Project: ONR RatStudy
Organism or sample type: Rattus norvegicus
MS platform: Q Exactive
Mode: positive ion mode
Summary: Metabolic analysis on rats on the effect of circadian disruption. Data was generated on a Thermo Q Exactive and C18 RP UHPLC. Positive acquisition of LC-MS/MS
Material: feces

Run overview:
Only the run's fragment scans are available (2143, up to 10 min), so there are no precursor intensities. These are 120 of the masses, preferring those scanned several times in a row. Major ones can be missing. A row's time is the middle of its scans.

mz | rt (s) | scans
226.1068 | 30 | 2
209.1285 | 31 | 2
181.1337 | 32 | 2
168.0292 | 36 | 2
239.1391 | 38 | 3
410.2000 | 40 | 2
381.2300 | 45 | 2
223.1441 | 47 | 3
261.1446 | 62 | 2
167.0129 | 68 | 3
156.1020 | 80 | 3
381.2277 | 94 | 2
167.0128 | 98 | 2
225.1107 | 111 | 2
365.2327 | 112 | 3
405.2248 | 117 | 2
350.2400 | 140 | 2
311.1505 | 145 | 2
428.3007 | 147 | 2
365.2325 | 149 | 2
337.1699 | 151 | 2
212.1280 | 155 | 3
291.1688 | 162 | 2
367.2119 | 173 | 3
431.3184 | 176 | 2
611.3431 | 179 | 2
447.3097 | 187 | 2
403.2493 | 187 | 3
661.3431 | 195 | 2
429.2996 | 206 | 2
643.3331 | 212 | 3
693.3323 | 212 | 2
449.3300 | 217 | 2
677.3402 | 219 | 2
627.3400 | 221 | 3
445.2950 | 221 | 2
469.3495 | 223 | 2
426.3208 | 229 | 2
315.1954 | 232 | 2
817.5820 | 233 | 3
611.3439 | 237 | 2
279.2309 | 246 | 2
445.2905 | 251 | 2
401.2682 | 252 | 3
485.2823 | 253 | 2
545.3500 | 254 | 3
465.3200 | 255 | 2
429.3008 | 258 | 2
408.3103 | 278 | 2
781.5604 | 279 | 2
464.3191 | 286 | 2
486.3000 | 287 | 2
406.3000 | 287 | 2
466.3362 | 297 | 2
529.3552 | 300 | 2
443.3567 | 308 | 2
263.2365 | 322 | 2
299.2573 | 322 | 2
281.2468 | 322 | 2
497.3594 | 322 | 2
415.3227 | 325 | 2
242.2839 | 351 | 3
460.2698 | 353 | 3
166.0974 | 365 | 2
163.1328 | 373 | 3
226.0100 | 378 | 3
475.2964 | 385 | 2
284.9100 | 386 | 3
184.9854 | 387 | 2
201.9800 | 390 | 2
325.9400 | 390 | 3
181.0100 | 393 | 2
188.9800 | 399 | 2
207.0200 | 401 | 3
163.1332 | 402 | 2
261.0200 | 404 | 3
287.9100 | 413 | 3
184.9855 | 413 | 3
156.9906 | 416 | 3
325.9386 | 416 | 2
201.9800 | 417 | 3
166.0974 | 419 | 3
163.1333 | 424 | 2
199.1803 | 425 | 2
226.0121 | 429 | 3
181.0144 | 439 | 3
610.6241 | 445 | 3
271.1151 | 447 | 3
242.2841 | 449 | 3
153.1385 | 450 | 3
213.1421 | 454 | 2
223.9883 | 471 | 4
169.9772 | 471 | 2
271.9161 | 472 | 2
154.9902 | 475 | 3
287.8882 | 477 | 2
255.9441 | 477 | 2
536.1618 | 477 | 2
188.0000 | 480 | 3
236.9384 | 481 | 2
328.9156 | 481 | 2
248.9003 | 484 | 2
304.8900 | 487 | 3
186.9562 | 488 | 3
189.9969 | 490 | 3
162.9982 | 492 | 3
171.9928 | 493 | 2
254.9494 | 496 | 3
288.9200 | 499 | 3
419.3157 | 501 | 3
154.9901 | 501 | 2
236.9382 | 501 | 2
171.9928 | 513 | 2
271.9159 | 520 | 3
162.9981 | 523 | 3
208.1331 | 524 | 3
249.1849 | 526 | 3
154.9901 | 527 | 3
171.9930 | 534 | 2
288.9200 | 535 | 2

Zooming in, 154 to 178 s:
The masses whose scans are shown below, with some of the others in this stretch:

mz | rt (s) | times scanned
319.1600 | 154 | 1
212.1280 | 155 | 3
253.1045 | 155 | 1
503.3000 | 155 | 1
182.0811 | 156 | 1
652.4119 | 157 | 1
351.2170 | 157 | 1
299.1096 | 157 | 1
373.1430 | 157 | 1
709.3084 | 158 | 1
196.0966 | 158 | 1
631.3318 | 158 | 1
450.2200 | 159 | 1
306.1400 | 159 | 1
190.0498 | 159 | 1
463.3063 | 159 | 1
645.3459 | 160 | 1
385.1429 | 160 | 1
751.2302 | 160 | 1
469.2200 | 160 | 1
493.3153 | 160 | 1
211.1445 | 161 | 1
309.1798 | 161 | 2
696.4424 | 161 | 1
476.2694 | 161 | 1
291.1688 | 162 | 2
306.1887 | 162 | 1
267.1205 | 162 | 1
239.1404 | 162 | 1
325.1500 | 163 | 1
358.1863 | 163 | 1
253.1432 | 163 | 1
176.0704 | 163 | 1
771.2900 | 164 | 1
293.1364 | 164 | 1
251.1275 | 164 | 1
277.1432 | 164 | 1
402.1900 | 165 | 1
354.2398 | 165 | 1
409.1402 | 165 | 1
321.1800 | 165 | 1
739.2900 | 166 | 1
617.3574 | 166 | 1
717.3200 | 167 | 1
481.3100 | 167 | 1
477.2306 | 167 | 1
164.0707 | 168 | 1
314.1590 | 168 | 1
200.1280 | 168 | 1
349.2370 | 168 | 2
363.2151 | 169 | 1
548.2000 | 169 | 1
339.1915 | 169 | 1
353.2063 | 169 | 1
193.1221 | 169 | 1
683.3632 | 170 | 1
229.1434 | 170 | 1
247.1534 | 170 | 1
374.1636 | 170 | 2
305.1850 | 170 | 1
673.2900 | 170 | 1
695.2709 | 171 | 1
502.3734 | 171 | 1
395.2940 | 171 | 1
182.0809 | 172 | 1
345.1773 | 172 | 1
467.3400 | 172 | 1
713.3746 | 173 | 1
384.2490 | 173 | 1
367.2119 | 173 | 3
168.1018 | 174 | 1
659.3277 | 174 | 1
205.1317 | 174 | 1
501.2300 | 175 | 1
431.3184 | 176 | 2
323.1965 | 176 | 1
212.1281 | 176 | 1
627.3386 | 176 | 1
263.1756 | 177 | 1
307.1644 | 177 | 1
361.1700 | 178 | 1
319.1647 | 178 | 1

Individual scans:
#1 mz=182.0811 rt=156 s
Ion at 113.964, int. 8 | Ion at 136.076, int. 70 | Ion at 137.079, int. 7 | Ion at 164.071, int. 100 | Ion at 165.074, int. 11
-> C9H12NO3+; most likely C9H11NO3 as [M+H]+. No structure assigned.
Peaks: m/z 136.076 C8H10NO+ (loss of CH2O2) | m/z 164.071 C9H10NO2+ (loss of H2O)

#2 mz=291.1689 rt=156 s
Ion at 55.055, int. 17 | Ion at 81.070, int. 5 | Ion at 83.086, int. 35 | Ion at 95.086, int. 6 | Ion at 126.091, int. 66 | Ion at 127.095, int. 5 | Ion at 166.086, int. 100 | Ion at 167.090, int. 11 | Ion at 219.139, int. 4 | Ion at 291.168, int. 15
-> Fragments with one fitting formula: 95.086 C7H11+, 83.086 C6H11+, 81.070 C6H9+, 55.055 C4H7+. Tentative formulas, best first: C16H23N2O3+, score 0.17.

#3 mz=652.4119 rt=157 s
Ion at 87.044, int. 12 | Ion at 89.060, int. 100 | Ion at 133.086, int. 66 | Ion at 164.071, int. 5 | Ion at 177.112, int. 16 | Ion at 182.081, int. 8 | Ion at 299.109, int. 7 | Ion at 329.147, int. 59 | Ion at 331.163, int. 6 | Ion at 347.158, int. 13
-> Composition C28H62NO15+; not identified further. Likely class: Organooxygen compounds.
Peaks: m/z 87.044 C4H7O2+ | m/z 89.060 C4H9O2+ | m/z 133.086 C6H13O3+ | m/z 164.071 C9H10NO2+ | m/z 177.112 C8H17O4+ | m/z 182.081 C9H12NO3+ | m/z 329.147 C15H23NO7+• | m/z 347.158 C15H25NO8+•

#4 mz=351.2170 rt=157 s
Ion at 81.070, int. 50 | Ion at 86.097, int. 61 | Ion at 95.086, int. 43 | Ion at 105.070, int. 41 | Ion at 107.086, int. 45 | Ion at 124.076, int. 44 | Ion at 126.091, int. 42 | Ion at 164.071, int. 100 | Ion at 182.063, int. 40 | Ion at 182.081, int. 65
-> Fragments with one fitting formula: 107.086 C8H11+, 105.070 C8H9+, 95.086 C7H11+, 86.097 C5H12N+, 81.070 C6H9+.

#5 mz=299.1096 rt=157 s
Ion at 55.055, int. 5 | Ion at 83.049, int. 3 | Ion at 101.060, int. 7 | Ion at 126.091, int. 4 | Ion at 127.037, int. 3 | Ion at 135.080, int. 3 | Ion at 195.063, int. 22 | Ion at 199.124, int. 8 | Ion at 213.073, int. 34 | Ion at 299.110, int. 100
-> [M+Na]+ of C12H20O7; best candidate, uncertain: 3R-[3R-(3R-Hydroxybutyryloxy)-butyryloxy)buteric acid, CC(O)CC(=O)OC(C)CC(=O)OC(C)CC(=O)O.
Peaks: m/z 55.055 C4H7+ | m/z 83.049 C5H7O+ | m/z 101.060 C5H9O2+ | m/z 127.037 C4H8NaO3+ | m/z 135.080 C9H11O+ | m/z 195.063 C8H12NaO4+ | m/z 213.073 C8H14NaO5+ (loss of C4H6O2) | m/z 299.110 C12H20NaO7+ precursor
Candidates for C12H20O7 [M+Na]+, with the chance of each: 3R-[3R-(3R-Hydroxybutyryloxy)-butyryloxy)buteric acid, CC(O)CC(=O)OC(C)CC(=O)OC(C)CC(=O)O (56%) | 2-[3-(4-hydroxybutanoyloxy)butanoyloxy]butanoic acid, CCC(OC(=O)CC(C)OC(=O)CCCO)C(=O)O (3%) | not listed (41%)

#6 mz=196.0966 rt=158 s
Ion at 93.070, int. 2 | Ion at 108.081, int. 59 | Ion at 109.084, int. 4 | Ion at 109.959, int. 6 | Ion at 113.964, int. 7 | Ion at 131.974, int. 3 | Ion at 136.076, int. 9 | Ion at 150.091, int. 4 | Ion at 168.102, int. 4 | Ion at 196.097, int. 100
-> C10H14NO3+; most likely C10H13NO3 as [M+H]+. No structure assigned.
Peaks: m/z 108.081 C7H10N+ (loss of C3H4O3) | m/z 136.076 C8H10NO+ (loss of C2H4O2) | m/z 150.091 C9H12NO+ (loss of CH2O2) | m/z 168.102 C9H14NO2+ (loss of CO) | m/z 196.097 C10H14NO3+ precursor

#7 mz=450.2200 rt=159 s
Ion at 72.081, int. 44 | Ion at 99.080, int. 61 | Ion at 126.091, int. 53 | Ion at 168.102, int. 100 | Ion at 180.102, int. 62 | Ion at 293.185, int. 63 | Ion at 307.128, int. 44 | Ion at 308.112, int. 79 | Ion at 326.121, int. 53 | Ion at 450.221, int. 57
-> Best ion formula, uncertain: C22H32N3O7+. This scan alone may not settle the call.
Peaks: m/z 72.081 C4H10N+ | m/z 99.080 C6H11O+ | m/z 126.091 C7H12NO+ | m/z 168.102 C9H14NO2+ | m/z 180.102 C10H14NO2+ | m/z 293.185 C16H25N2O3+ | m/z 307.128 C15H19N2O5+ | m/z 308.112 C15H18NO6+ | m/z 326.121 C15H20NO7+ | m/z 450.221 C22H32N3O7+ precursor

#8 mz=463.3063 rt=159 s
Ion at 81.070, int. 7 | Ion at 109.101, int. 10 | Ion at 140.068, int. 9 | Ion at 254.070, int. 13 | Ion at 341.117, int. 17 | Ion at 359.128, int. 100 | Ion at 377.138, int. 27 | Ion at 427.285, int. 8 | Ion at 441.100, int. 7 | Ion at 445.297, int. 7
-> Fragments with one fitting formula: 109.101 C8H13+, 81.070 C6H9+.

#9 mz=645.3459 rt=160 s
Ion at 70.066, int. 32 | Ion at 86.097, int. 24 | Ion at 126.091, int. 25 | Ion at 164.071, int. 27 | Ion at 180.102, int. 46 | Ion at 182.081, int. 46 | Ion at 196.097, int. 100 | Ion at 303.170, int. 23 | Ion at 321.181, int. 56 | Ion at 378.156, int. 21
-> Fragments with one fitting formula: 86.097 C5H12N+, 70.066 C4H8N+.

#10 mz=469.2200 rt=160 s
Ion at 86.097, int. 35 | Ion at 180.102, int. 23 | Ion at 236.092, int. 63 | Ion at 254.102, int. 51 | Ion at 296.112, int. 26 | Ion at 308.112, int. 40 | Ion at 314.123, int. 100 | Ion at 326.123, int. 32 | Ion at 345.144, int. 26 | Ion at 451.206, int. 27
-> C22H33N2O9+; most likely C22H32N2O9 as [M+H]+. No structure assigned.
Peaks: m/z 86.097 C5H12N+ | m/z 180.102 C10H14NO2+ | m/z 236.092 C12H14NO4+ | m/z 254.102 C12H16NO5+ | m/z 296.112 C14H18NO6+ | m/z 308.112 C15H18NO6+ | m/z 314.123 C14H20NO7+ | m/z 326.123 C15H20NO7+ | m/z 345.144 C15H23NO8+• | m/z 451.206 C22H31N2O8+ (loss of H2O)

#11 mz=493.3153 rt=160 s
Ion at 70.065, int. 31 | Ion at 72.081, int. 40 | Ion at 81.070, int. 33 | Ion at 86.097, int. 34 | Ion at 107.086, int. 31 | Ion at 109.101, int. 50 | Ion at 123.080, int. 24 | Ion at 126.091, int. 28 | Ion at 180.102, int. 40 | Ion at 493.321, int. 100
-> Fragments with one fitting formula: 109.101 C8H13+, 107.086 C8H11+, 86.097 C5H12N+, 81.070 C6H9+, 72.081 C4H10N+, 70.065 C4H8N+.

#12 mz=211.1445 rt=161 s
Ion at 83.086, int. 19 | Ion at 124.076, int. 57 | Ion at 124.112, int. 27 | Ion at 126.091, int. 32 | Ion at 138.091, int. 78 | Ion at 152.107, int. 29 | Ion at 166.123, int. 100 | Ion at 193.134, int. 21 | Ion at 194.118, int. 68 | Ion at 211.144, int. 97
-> Composition C11H19N2O2+; not identified further.
Peaks: m/z 83.086 C6H11+ | m/z 124.076 C7H10NO+ (loss of C4H9NO) | m/z 124.112 C8H14N+ (loss of C3H5NO2) | m/z 126.091 C7H12NO+ (loss of C4H7NO) | m/z 138.091 C8H12NO+ (loss of C3H7NO) | m/z 152.107 C9H14NO+ (loss of C2H5NO) | m/z 166.123 C10H16NO+ (loss of CH3NO) | m/z 193.134 C11H17N2O+ (loss of H2O) | m/z 194.118 C11H16NO2+ (loss of NH3) | m/z 211.144 C11H19N2O2+ precursor

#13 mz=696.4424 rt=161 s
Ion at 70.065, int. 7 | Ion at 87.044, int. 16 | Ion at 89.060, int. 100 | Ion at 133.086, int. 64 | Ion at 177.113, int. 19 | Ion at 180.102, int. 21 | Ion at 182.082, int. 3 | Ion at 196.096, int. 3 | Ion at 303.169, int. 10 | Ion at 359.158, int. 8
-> Composition C30H66NO16+; not identified further. Likely class: Organooxygen compounds.
Peaks: m/z 87.044 C4H7O2+ | m/z 89.060 C4H9O2+ | m/z 133.086 C6H13O3+ | m/z 177.113 C8H17O4+ | m/z 180.102 C10H14NO2+

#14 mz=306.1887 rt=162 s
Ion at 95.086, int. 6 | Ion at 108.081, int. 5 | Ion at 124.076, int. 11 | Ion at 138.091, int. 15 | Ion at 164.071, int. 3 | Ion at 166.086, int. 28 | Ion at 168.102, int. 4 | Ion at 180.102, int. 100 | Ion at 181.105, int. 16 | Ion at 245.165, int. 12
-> Fragments with one fitting formula: 108.081 C7H10N+, 95.086 C7H11+.

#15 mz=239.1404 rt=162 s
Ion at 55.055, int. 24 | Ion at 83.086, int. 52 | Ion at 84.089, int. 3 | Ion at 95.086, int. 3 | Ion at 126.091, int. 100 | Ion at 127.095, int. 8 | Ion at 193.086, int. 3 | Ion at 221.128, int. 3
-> C12H19N2O3+; most likely C12H18N2O3 as [M+H]+. No structure assigned.
Peaks: m/z 55.055 C4H7+ | m/z 83.086 C6H11+ | m/z 126.091 C7H12NO+

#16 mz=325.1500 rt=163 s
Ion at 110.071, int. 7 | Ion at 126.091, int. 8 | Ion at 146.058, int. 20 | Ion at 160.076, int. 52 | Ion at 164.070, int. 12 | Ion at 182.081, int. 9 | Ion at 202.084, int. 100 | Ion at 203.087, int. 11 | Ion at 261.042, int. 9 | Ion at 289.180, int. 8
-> No confident match or formula.

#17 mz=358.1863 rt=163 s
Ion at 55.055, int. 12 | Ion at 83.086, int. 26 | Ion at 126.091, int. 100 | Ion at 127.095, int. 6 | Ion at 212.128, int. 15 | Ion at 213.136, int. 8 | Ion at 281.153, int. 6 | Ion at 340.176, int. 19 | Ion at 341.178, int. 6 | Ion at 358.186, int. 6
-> Best ion formula, uncertain: C17H28NO7+. The call may need more than this one scan.
Peaks: m/z 55.055 C4H7+ | m/z 83.086 C6H11+ | m/z 126.091 C7H12NO+ | m/z 212.128 C11H18NO3+ | m/z 340.176 C17H26NO6+ (loss of H2O) | m/z 358.186 C17H28NO7+ precursor

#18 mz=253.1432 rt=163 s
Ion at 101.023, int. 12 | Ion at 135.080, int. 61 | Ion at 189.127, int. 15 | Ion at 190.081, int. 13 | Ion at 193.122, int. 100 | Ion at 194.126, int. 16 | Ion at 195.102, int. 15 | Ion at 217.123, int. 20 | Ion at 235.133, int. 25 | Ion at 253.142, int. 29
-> C14H21O4+; most likely C14H20O4 as [M+H]+. No structure assigned.
Peaks: m/z 101.023 C4H5O3+ | m/z 135.080 C9H11O+ | m/z 189.127 C13H17O+ (loss of CH2O2 + H2O) | m/z 193.122 C12H17O2+ (loss of C2H4O2) | m/z 195.102 C11H15O3+ (loss of C3H6O) | m/z 217.123 C14H17O2+ (loss of 2 H2O) | m/z 235.133 C14H19O3+ (loss of H2O) | m/z 253.142 C14H21O4+ precursor

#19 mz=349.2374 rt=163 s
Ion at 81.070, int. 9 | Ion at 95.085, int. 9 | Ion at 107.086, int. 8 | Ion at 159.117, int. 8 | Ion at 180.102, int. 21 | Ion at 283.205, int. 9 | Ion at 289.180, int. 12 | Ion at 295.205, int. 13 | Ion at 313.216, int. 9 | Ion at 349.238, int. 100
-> Neutral losses: 2 H2O to 313.216, 3 H2O to 295.205. Fragments with one fitting formula: 159.117 C12H15+, 107.086 C8H11+, 95.085 C7H11+, 81.070 C6H9+.

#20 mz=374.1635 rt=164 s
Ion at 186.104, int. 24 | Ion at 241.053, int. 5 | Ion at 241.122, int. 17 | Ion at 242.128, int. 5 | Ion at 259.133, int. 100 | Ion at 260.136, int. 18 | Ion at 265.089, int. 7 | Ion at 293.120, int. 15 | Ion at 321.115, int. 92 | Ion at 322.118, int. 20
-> C17H28NO6S+; most likely C17H24O6S as [M+NH4]+. No structure assigned.
Peaks: m/z 186.104 C13H14O+• | m/z 241.053 C11H13O4S+ | m/z 241.122 C16H17O2+ | m/z 259.133 C16H19O3+ | m/z 265.089 C14H17O3S+ | m/z 293.120 C16H21O3S+ | m/z 321.115 C17H21O4S+ (loss of 2 H2O + NH3)

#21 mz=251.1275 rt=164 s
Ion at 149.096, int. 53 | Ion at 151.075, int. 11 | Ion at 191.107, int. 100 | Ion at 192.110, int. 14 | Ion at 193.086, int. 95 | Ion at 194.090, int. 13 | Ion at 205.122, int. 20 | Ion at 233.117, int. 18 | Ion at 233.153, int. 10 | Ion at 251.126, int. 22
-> C14H19O4+; most likely C14H18O4 as [M+H]+. No structure assigned.
Peaks: m/z 149.096 C10H13O+ | m/z 151.075 C9H11O2+ | m/z 191.107 C12H15O2+ (loss of C2H4O2) | m/z 193.086 C11H13O3+ (loss of C3H6O) | m/z 205.122 C13H17O2+ (loss of CH2O2) | m/z 233.117 C14H17O3+ (loss of H2O) | m/z 251.126 C14H19O4+ precursor

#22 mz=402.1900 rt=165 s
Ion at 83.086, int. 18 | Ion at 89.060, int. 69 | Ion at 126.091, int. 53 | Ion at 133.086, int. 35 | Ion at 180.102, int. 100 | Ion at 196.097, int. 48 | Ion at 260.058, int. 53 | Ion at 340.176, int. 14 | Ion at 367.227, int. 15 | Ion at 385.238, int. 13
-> Fragments with one fitting formula: 89.060 C4H9O2+, 83.086 C6H11+. Tentative formulas, best first: C22H28NO6+, score 0.27.

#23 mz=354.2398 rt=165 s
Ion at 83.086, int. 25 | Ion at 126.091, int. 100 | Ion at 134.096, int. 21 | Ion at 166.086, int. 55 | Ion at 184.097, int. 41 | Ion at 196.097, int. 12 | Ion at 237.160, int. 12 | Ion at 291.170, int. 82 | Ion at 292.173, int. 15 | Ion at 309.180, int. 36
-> Composition C18H32N3O4+; not identified further.
Peaks: m/z 83.086 C6H11+ | m/z 126.091 C7H12NO+ | m/z 134.096 C9H12N+ | m/z 166.086 C9H12NO2+ | m/z 184.097 C9H14NO3+ | m/z 196.097 C10H14NO3+ | m/z 237.160 C13H21N2O2+ | m/z 291.170 C16H23N2O3+ | m/z 309.180 C16H25N2O4+ (loss of C2H7N)

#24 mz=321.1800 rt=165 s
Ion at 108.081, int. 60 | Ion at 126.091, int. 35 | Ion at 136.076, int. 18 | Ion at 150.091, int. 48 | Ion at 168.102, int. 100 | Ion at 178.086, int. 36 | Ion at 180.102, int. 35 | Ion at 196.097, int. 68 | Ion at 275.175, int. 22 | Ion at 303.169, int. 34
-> Best ion formula, uncertain: C17H25N2O4+.
Peaks: m/z 108.081 C7H10N+ | m/z 126.091 C7H12NO+ | m/z 136.076 C8H10NO+ | m/z 150.091 C9H12NO+ | m/z 168.102 C9H14NO2+ | m/z 178.086 C10H12NO2+ | m/z 180.102 C10H14NO2+ | m/z 196.097 C10H14NO3+ | m/z 275.175 C16H23N2O2+ (loss of CH2O2) | m/z 303.169 C17H23N2O3+ (loss of H2O)

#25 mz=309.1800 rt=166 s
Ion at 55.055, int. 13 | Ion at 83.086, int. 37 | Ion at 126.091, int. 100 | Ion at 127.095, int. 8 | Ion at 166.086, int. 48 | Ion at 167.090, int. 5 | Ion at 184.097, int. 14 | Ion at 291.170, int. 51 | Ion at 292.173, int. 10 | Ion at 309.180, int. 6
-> Best ion formula, uncertain: C19H26NaO2+. This ion alone may not settle the call. Some main peaks are unassigned, so the spectrum may be mixed.

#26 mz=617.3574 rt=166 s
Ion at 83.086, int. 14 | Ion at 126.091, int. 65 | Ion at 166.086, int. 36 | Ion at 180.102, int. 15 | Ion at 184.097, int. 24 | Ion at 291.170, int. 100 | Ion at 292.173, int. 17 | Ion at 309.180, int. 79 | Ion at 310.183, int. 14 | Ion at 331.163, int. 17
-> The ion at 309.180 would be the monomer if this is a proton-bound dimer. Fragments with one fitting formula: 83.086 C6H11+.

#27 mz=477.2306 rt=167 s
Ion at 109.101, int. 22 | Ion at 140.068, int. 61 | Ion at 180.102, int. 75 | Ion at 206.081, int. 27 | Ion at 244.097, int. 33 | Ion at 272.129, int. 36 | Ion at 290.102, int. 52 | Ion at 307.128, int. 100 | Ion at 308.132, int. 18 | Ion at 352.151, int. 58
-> Fragments with one fitting formula: 109.101 C8H13+.

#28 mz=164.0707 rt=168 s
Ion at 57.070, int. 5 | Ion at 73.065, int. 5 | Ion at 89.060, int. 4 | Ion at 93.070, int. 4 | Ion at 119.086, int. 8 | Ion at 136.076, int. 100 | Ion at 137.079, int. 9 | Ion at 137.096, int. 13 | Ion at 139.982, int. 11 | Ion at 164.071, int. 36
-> Composition C9H10NO2+; not identified further.
Peaks: m/z 93.070 C7H9+ (loss of C2HNO2) | m/z 136.076 C8H10NO+ (loss of CO) | m/z 164.071 C9H10NO2+ precursor
Candidates for C9H11NO3 [M+H-H2O]+, with the chance of each: Tyrosine, NC(Cc1ccc(O)cc1)C(=O)O (15%) | not listed (85%)

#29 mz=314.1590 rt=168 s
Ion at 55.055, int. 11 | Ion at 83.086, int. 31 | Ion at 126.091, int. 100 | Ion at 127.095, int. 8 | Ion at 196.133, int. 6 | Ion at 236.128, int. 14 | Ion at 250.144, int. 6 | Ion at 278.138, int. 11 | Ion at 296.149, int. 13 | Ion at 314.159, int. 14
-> Composition C15H24NO6+; not identified further. Likely class: Carboxylic acids and derivatives.
Peaks: m/z 55.055 C4H7+ | m/z 83.086 C6H11+ | m/z 126.091 C7H12NO+ | m/z 196.133 C11H18NO2+ | m/z 236.128 C13H18NO3+ (loss of C2H6O3) | m/z 250.144 C14H20NO3+ (loss of CH2O2 + H2O) | m/z 278.138 C15H20NO4+ (loss of 2 H2O) | m/z 296.149 C15H22NO5+ (loss of H2O) | m/z 314.159 C15H24NO6+ precursor

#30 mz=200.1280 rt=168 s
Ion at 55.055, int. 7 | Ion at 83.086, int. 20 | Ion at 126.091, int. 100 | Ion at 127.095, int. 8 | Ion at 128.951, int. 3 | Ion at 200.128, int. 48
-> C10H18NO3+; most likely C10H17NO3 as [M+H]+. No structure assigned.
Peaks: m/z 55.055 C4H7+ | m/z 83.086 C6H11+ | m/z 126.091 C7H12NO+ (loss of C3H6O2) | m/z 200.128 C10H18NO3+ precursor

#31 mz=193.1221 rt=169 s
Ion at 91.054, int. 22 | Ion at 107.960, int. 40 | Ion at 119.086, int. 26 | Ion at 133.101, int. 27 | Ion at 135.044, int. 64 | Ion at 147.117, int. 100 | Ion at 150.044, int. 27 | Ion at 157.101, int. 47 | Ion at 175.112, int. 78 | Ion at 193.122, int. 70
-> Composition C12H17O2+; not identified further. Possibly formed in the source.
Peaks: m/z 91.054 C7H7+ | m/z 119.086 C9H11+ (loss of C3H6O2) | m/z 133.101 C10H13+ (loss of C2H4O2) | m/z 135.044 C8H7O2+ (loss of C4H10) | m/z 147.117 C11H15+ (loss of CH2O2) | m/z 157.101 C12H13+ (loss of 2 H2O) | m/z 175.112 C12H15O+ (loss of H2O) | m/z 193.122 C12H17O2+ precursor

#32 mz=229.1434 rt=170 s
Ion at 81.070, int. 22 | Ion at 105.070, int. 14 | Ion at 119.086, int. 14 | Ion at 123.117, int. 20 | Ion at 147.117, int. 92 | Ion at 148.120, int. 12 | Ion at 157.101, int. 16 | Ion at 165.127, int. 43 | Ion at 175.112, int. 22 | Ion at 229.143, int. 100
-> Level 3: C12H20O4 | [M+H]+ | FA 12:2;O2 or isomer. Only the carbons, unsaturation and extra oxygens of the chain are known.
Peaks: m/z 81.070 C6H9+ | m/z 105.070 C8H9+ | m/z 119.086 C9H11+ | m/z 123.117 C9H15+ | m/z 147.117 C11H15+ | m/z 157.101 C12H13+ | m/z 165.127 C11H17O+ (loss of CH2O2 + H2O) | m/z 175.112 C12H15O+ (loss of 3 H2O) | m/z 229.143 C12H21O4+ precursor

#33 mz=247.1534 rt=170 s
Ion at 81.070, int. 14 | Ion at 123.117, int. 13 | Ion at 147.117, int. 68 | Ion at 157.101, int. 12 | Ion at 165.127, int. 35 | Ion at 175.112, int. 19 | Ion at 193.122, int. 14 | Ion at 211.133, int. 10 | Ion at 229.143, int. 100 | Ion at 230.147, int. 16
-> C12H23O5+; most likely C12H22O5 as [M+H]+. No structure assigned.
Peaks: m/z 81.070 C6H9+ | m/z 123.117 C9H15+ | m/z 147.117 C11H15+ | m/z 157.101 C12H13+ | m/z 165.127 C11H17O+ | m/z 175.112 C12H15O+ | m/z 193.122 C12H17O2+ (loss of 3 H2O) | m/z 211.133 C12H19O3+ (loss of 2 H2O) | m/z 229.143 C12H21O4+ (loss of H2O)
Candidates for C12H22O5 [M+H]+, with the chance of each: 3-hydroxydodecanedioic acid, O=C(O)CCCCCCCCC(O)CC(=O)O (43%) | 6-hydroxydodecanedioic acid, O=C(O)CCCCCC(O)CCCCC(=O)O (8%) | 5-hydroxydodecanedioic acid, O=C(O)CCCCCCC(O)CCCC(=O)O (5%) | not listed (44%)

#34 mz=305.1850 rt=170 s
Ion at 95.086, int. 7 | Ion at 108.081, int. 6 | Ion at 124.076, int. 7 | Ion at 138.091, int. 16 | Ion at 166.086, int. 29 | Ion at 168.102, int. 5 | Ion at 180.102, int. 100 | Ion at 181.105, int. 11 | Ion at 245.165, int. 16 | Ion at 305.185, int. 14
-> Composition C17H25N2O3+; not identified further.
Peaks: m/z 95.086 C7H11+ | m/z 108.081 C7H10N+ | m/z 124.076 C7H10NO+ | m/z 138.091 C8H12NO+ | m/z 166.086 C9H12NO2+ | m/z 168.102 C9H14NO2+ | m/z 180.102 C10H14NO2+ | m/z 245.165 C15H21N2O+ (loss of C2H4O2) | m/z 305.185 C17H25N2O3+ precursor

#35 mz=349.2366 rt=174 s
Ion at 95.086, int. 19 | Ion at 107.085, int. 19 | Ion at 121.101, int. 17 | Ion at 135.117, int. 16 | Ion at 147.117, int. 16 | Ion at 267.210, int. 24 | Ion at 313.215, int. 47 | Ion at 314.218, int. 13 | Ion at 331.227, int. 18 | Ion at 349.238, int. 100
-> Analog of Digitoxigenin (CC12CCC(O)CC1CCC1C2CCC2(C)C(C3=CC(=O)OC3)CCC12O); mass difference -26.0157, -C2H2. Ion C21H33O4+, neutral C21H32O4. Most simply C2H2 fewer, position undetermined. The scaffold is a hypothesis.
Peaks: m/z 95.086 C7H11+ | m/z 107.085 C8H11+ | m/z 121.101 C9H13+ | m/z 135.117 C10H15+ | m/z 147.117 C11H15+ | m/z 267.210 C20H27+ | m/z 313.215 C21H29O2+ (loss of 2 H2O) | m/z 331.227 C21H31O3+ (loss of H2O) | m/z 349.238 C21H33O4+ precursor

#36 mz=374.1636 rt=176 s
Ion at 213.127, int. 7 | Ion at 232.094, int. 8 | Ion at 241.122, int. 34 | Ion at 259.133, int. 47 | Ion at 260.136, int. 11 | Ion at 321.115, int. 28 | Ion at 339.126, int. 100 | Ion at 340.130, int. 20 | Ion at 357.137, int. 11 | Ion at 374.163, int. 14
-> C17H28NO6S+; most likely C17H24O6S as [M+NH4]+. No structure assigned.
Peaks: m/z 213.127 C15H17O+ | m/z 241.122 C16H17O2+ | m/z 259.133 C16H19O3+ | m/z 321.115 C17H21O4S+ (loss of 2 H2O + NH3) | m/z 339.126 C17H23O5S+ (loss of H2O + NH3) | m/z 357.137 C17H25O6S+ (loss of NH3) | m/z 374.163 C17H28NO6S+ precursor

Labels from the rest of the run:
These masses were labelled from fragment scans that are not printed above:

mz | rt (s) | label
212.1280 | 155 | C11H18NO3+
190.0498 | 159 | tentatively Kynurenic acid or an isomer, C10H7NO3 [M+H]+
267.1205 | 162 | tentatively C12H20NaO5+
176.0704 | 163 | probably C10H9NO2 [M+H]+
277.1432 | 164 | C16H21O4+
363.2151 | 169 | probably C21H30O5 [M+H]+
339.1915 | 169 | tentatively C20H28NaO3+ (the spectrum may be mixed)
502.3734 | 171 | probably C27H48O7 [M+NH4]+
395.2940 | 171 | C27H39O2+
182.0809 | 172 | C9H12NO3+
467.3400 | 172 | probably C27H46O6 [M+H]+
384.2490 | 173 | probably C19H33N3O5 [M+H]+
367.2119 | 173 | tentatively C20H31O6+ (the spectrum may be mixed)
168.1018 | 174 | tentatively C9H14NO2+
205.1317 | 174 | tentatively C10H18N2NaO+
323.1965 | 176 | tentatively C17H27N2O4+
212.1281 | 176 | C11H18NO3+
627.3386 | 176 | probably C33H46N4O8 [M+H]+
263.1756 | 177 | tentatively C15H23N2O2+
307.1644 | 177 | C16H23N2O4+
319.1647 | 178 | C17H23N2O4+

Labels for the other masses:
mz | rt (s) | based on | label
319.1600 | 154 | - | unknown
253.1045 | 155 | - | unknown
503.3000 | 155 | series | likely an ethoxylated polymer, in a series 44.026 Da apart in neutral mass
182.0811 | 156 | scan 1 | probably C9H11NO3 [M+H]+
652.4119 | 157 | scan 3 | C28H62NO15+, in a PEG-type series, so probably a contaminant
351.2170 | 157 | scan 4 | unknown
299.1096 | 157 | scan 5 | tentatively 3R-[3R-(3R-Hydroxybutyryloxy)-butyryloxy)buteric acid, C12H20O7 [M+Na]+
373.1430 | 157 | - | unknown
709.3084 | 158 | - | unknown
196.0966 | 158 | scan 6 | probably C10H13NO3 [M+H]+
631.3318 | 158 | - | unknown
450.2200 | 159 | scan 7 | tentatively C22H32N3O7+
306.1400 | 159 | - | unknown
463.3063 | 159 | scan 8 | unknown
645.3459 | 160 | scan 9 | unknown
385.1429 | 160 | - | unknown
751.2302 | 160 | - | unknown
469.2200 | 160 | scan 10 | probably C22H32N2O9 [M+H]+
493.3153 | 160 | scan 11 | unknown
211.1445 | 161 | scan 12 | C11H19N2O2+
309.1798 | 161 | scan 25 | tentatively C19H26NaO2+ (the spectrum may be mixed)
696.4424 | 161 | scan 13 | C30H66NO16+, in a PEG-type series, so probably a contaminant
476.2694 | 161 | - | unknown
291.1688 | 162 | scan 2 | unknown
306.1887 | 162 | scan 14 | unknown
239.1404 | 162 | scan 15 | probably C12H18N2O3 [M+H]+
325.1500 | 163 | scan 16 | unknown
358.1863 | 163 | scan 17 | tentatively C17H28NO7+
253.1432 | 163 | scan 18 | probably C14H20O4 [M+H]+
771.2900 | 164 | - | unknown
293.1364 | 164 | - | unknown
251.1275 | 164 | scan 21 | probably C14H18O4 [M+H]+
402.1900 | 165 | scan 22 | unknown
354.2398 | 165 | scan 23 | C18H32N3O4+
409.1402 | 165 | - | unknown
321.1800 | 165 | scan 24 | tentatively C17H25N2O4+
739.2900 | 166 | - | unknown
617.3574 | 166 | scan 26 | unknown
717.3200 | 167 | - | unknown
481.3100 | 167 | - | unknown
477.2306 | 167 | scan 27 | unknown
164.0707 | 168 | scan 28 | C9H10NO2+
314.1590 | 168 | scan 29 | C15H24NO6+
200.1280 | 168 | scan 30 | probably C10H17NO3 [M+H]+
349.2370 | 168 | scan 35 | C21H33O4+
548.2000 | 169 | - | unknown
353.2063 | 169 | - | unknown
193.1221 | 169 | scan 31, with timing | probably [M+H-2H2O]+ of the molecule that gives 229.1434 (tentatively FA 12:2;O2 or an isomer)
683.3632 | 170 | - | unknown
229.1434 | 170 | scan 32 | tentatively FA 12:2;O2 or an isomer, C12H20O4 [M+H]+
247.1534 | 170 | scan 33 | probably C12H22O5 [M+H]+
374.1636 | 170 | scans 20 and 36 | probably C17H24O6S [M+NH4]+
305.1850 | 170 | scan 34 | C17H25N2O3+
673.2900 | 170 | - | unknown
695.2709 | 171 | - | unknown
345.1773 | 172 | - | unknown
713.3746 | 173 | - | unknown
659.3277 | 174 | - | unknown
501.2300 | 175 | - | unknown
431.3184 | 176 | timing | probably [M+H-2H2O]+ of the molecule that gives 467.3400 (C27H46O6)
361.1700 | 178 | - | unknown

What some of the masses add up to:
- At 170 s, 2 masses probably come from one molecule, tentatively FA 12:2;O2 or an isomer (C12H20O4): 229.1434 [M+H]+ and 193.1221 [M+H-2H2O]+.
- At 172 s, 2 masses probably come from one molecule, C27H46O6: 467.3400 [M+H]+ and 431.3184 [M+H-2H2O]+.